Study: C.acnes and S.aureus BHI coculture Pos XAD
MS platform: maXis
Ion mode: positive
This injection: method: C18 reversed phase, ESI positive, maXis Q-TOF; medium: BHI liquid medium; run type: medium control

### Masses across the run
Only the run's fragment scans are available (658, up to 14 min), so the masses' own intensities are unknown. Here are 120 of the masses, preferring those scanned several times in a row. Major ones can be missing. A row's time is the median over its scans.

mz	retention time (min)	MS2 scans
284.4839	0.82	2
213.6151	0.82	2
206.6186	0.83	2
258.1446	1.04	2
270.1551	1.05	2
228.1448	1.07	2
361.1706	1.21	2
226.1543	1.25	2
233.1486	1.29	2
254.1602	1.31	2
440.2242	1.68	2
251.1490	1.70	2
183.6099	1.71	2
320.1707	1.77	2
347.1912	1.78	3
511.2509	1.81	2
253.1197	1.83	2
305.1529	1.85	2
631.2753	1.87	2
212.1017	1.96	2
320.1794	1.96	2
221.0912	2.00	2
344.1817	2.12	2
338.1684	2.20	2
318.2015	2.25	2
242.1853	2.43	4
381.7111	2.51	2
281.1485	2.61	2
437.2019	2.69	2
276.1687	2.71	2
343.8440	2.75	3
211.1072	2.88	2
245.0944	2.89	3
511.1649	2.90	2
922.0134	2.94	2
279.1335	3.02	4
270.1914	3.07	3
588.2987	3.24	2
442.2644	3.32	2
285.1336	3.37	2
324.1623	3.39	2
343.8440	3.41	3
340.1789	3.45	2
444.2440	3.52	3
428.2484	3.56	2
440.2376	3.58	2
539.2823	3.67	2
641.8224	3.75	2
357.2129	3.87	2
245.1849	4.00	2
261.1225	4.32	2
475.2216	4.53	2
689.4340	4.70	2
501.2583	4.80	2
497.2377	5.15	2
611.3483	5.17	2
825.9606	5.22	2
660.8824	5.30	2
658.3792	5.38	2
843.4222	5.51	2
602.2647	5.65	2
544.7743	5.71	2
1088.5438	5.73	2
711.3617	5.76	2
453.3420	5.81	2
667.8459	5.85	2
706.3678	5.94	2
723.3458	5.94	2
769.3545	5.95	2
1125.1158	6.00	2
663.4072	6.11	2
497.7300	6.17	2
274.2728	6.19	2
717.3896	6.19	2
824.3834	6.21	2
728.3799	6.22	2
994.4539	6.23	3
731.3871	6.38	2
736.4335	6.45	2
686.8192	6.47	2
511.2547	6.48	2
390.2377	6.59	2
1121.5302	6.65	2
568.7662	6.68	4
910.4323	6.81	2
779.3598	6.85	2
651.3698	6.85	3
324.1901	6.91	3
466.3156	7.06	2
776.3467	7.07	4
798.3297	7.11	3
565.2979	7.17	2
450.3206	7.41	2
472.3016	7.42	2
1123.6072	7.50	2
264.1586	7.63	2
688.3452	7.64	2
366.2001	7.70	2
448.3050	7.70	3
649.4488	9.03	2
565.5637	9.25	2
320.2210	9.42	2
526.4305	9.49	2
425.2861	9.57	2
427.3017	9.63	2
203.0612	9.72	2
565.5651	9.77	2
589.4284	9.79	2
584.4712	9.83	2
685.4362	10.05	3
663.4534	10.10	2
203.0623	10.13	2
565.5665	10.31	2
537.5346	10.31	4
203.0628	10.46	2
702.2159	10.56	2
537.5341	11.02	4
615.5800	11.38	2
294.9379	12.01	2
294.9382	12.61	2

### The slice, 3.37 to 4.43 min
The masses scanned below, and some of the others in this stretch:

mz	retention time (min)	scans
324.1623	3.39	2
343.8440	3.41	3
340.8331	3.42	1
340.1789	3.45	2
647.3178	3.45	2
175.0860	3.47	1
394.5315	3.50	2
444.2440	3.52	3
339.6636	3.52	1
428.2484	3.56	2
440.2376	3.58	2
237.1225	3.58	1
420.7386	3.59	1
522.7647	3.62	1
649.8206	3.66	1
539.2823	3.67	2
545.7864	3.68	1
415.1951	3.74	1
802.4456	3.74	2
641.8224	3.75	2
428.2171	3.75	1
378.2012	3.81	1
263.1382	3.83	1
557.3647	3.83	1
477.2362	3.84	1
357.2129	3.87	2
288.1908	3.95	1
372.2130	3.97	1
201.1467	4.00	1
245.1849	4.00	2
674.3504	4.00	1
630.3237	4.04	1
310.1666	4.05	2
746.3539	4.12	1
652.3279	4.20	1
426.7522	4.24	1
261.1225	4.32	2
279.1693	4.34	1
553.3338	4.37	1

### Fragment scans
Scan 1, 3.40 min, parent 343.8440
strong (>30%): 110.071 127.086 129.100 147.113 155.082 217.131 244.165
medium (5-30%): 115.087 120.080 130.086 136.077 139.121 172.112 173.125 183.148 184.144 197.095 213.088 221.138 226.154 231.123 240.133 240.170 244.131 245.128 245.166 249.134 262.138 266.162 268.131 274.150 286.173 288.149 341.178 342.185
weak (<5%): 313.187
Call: Small ions: 120.080 C8H10N+, 115.087 C5H11N2O+.

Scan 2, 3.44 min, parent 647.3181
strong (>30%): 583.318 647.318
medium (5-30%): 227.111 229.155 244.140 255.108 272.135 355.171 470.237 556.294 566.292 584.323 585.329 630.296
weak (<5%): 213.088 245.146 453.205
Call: Fragments: 272.135 C10H18N5O4+, 244.140 C9H18N5O3+, 229.155 C11H21N2O3+, 227.111 C8H19O7+. Ion formula probably C26H47N8O9S+.

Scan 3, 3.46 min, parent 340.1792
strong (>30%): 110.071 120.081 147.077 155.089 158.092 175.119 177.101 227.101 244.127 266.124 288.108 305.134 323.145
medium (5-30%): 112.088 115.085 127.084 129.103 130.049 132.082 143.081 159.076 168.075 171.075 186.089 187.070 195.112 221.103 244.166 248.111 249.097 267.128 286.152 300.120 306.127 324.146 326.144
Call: Small ions: 130.049 C5H8NO3+, 129.103 C6H13N2O+, 120.081 C8H10N+.

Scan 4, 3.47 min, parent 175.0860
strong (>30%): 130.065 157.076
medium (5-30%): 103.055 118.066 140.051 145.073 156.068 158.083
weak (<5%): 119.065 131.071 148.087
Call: Fragment formulas: 157.076 C10H9N2+, 130.065 C9H8N+, 118.066 C8H8N+. Ion C10H11N2O+, likely [M+H]+ of C10H10N2O; structure open.
Chance of each structure for C10H10N2O [M+H]+: 2-amino-1-(1H-indol-3-yl)ethanone, NCC(=O)c1c[nH]c2ccccc12, p=16%; not listed, p=84%

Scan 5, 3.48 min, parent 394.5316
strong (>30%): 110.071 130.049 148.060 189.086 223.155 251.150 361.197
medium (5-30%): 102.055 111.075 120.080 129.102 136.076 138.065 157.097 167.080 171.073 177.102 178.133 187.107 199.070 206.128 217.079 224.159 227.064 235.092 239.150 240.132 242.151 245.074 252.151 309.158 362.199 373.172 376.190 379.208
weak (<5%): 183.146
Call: Small ions: 138.065 C6H8N3O+, 136.076 C8H10NO+, 129.102 C6H13N2O+, 120.080 C8H10N+, 102.055 C4H8NO2+.

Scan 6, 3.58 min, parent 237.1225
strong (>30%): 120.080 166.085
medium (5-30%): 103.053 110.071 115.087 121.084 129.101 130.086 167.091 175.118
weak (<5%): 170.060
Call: Fragment formulas: 166.085 C9H12NO2+, 130.086 C6H12NO2+, 129.101 C6H13N2O+, 120.080 C8H10N+, 115.087 C5H11N2O+, 103.053 C8H7+. Ion C12H17N2O3+, likely [M+H]+ of C12H16N2O3; structure open. Likely class: Carboxylic acids and derivatives.
Chance of each structure for C12H16N2O3 [M+H]+: Ala-phe, CC(N)C(=O)NC(Cc1ccccc1)C(=O)O, p=26%; beta-Ala-Phe, NCCC(=O)NC(Cc1ccccc1)C(=O)O, p=5%; 2-[[2-(methylamino)acetyl]amino]-3-phenylpropanoic acid, CNCC(=O)NC(Cc1ccccc1)C(=O)O (in silico), p=3%; not listed, p=66%

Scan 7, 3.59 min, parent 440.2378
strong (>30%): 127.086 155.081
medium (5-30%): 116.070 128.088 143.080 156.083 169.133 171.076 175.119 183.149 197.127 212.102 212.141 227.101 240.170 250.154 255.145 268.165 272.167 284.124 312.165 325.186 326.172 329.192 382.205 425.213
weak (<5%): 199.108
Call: Formula candidates: C21H34N3O7+ 0.11. Small ions: 171.076 C7H11N2O3+, 143.080 C6H11N2O2+, 116.070 C5H10NO2+.

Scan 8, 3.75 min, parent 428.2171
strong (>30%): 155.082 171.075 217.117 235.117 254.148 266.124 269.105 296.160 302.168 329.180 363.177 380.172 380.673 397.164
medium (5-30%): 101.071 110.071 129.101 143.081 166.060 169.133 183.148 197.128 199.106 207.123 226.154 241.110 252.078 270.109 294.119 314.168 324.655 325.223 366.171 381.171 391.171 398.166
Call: Small ions: 171.075 C7H11N2O3+, 110.071 C5H8N3+, 101.071 C4H9N2O+.

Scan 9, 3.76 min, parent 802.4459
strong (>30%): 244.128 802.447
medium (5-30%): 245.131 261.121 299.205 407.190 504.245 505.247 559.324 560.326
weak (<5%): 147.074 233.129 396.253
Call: Tentatively CC(NC(=O)C(N)CCCCN)C(=O)NC(C(=O)N1CCCC1C(=O)NC(Cc1ccc(O)cc1)C(=O)N1CCCC1C(=O)NC(CCC(N)=O)C(=O)O)C(C)C or a related isomer (C38H59N9O10, [M+H]+). Likely class: Carboxylic acids and derivatives.

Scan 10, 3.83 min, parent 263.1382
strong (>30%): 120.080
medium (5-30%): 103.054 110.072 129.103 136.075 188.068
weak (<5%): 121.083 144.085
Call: Fragment formulas: 136.075 C8H10NO+, 120.080 C8H10N+, 103.054 C8H7+. Composition C14H19N2O3+; not identified further. Likely class: Carboxylic acids and derivatives. May be an in-source fragment.

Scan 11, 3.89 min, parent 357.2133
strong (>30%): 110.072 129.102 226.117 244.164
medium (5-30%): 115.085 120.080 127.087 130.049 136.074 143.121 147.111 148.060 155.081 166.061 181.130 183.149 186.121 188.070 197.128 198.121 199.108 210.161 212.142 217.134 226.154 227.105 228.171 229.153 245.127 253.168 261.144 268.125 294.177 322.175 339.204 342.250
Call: Fragment formulas: 226.117 C10H16N3O3+, 129.102 C6H13N2O+. Ion C16H29N4O5+, likely [M+H]+ of C16H28N4O5; structure open.

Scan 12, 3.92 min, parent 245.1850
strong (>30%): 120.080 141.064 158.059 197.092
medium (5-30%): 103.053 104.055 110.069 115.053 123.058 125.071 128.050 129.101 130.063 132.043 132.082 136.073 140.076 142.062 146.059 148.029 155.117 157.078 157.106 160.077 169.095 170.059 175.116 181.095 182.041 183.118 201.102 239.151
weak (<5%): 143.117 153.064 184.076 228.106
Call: Not annotated.

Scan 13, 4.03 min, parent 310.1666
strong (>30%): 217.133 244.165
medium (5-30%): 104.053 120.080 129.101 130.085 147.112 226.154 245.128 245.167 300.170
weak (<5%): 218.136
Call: Small ions: 120.080 C8H10N+.

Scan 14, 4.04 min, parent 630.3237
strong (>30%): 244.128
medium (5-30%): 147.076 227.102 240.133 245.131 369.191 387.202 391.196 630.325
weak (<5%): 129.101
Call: Assigned ions: 244.128 C10H18N3O4+, 147.076 C5H11N2O3+. Ion C30H44N7O8+, likely [M+H]+ of C30H43N7O8; structure open. Likely class: Polypeptides.
Chance of each structure for C30H43N7O8 [M+H]+: NCCCCC(NC(=O)C1CCC(=O)N1)C(=O)NC(Cc1ccccc1)C(=O)N1CCCC1C(=O)NC(CCC(N)=O)C(=O)O (in silico), p=23%; not listed, p=77%

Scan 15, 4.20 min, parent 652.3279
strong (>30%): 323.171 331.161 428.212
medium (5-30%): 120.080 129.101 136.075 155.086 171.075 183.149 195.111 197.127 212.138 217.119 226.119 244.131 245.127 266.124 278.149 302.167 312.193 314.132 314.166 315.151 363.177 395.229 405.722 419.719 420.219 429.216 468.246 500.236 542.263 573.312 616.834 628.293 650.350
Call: Small ions: 171.075 C7H11N2O3+, 120.080 C8H10N+.

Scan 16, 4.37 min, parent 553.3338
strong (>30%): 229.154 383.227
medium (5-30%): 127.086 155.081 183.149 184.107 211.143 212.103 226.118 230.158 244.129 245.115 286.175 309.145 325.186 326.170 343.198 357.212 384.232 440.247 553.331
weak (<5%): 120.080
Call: Ion C26H45N6O7+, likely [M+H]+ of C26H44N6O7; structure open.

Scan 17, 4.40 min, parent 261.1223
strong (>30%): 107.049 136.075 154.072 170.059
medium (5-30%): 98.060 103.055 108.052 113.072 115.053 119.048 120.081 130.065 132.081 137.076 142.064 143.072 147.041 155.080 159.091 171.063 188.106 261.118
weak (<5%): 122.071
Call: Assigned product ions: 170.059 C11H8NO+, 136.075 C8H10NO+, 107.049 C7H7O+. Composition C14H17N2O3+; not identified further. Likely class: Carboxylic acids and derivatives. May be an in-source fragment.

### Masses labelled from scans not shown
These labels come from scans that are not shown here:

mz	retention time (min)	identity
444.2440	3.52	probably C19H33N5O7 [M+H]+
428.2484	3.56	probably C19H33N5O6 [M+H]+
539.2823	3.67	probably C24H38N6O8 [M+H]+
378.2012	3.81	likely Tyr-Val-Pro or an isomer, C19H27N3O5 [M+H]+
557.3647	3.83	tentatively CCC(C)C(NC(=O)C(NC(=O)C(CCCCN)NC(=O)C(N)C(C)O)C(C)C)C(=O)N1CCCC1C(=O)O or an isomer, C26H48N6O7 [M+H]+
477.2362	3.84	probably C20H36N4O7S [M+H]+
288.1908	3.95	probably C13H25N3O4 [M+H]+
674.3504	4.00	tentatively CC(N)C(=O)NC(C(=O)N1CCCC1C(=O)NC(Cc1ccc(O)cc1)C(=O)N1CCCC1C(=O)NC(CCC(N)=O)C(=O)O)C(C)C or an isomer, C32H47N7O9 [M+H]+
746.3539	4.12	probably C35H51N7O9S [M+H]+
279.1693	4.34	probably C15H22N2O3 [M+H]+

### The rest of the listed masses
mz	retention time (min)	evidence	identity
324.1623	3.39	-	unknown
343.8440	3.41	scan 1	unknown
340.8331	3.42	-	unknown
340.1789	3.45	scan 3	unknown
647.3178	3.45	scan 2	tentatively C26H47N8O9S+
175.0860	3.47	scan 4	probably C10H10N2O [M+H]+
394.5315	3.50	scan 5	unknown
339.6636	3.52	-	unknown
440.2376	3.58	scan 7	unknown
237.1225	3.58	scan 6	probably C12H16N2O3 [M+H]+
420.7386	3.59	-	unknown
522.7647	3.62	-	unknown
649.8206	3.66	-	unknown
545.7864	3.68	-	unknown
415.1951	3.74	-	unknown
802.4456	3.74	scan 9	tentatively CC(NC(=O)C(N)CCCCN)C(=O)NC(C(=O)N1CCCC1C(=O)NC(Cc1ccc(O)cc1)C(=O)N1CCCC1C(=O)NC(CCC(N)=O)C(=O)O)C(C)C or an isomer, C38H59N9O10 [M+H]+
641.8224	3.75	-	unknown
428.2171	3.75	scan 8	unknown
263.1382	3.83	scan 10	C14H19N2O3+
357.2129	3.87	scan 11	probably C16H28N4O5 [M+H]+
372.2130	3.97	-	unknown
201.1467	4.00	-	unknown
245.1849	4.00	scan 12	unknown
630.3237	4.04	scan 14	probably C30H43N7O8 [M+H]+
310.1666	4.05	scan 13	unknown
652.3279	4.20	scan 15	unknown
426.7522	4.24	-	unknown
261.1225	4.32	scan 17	C14H17N2O3+
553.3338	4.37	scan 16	probably C26H44N6O7 [M+H]+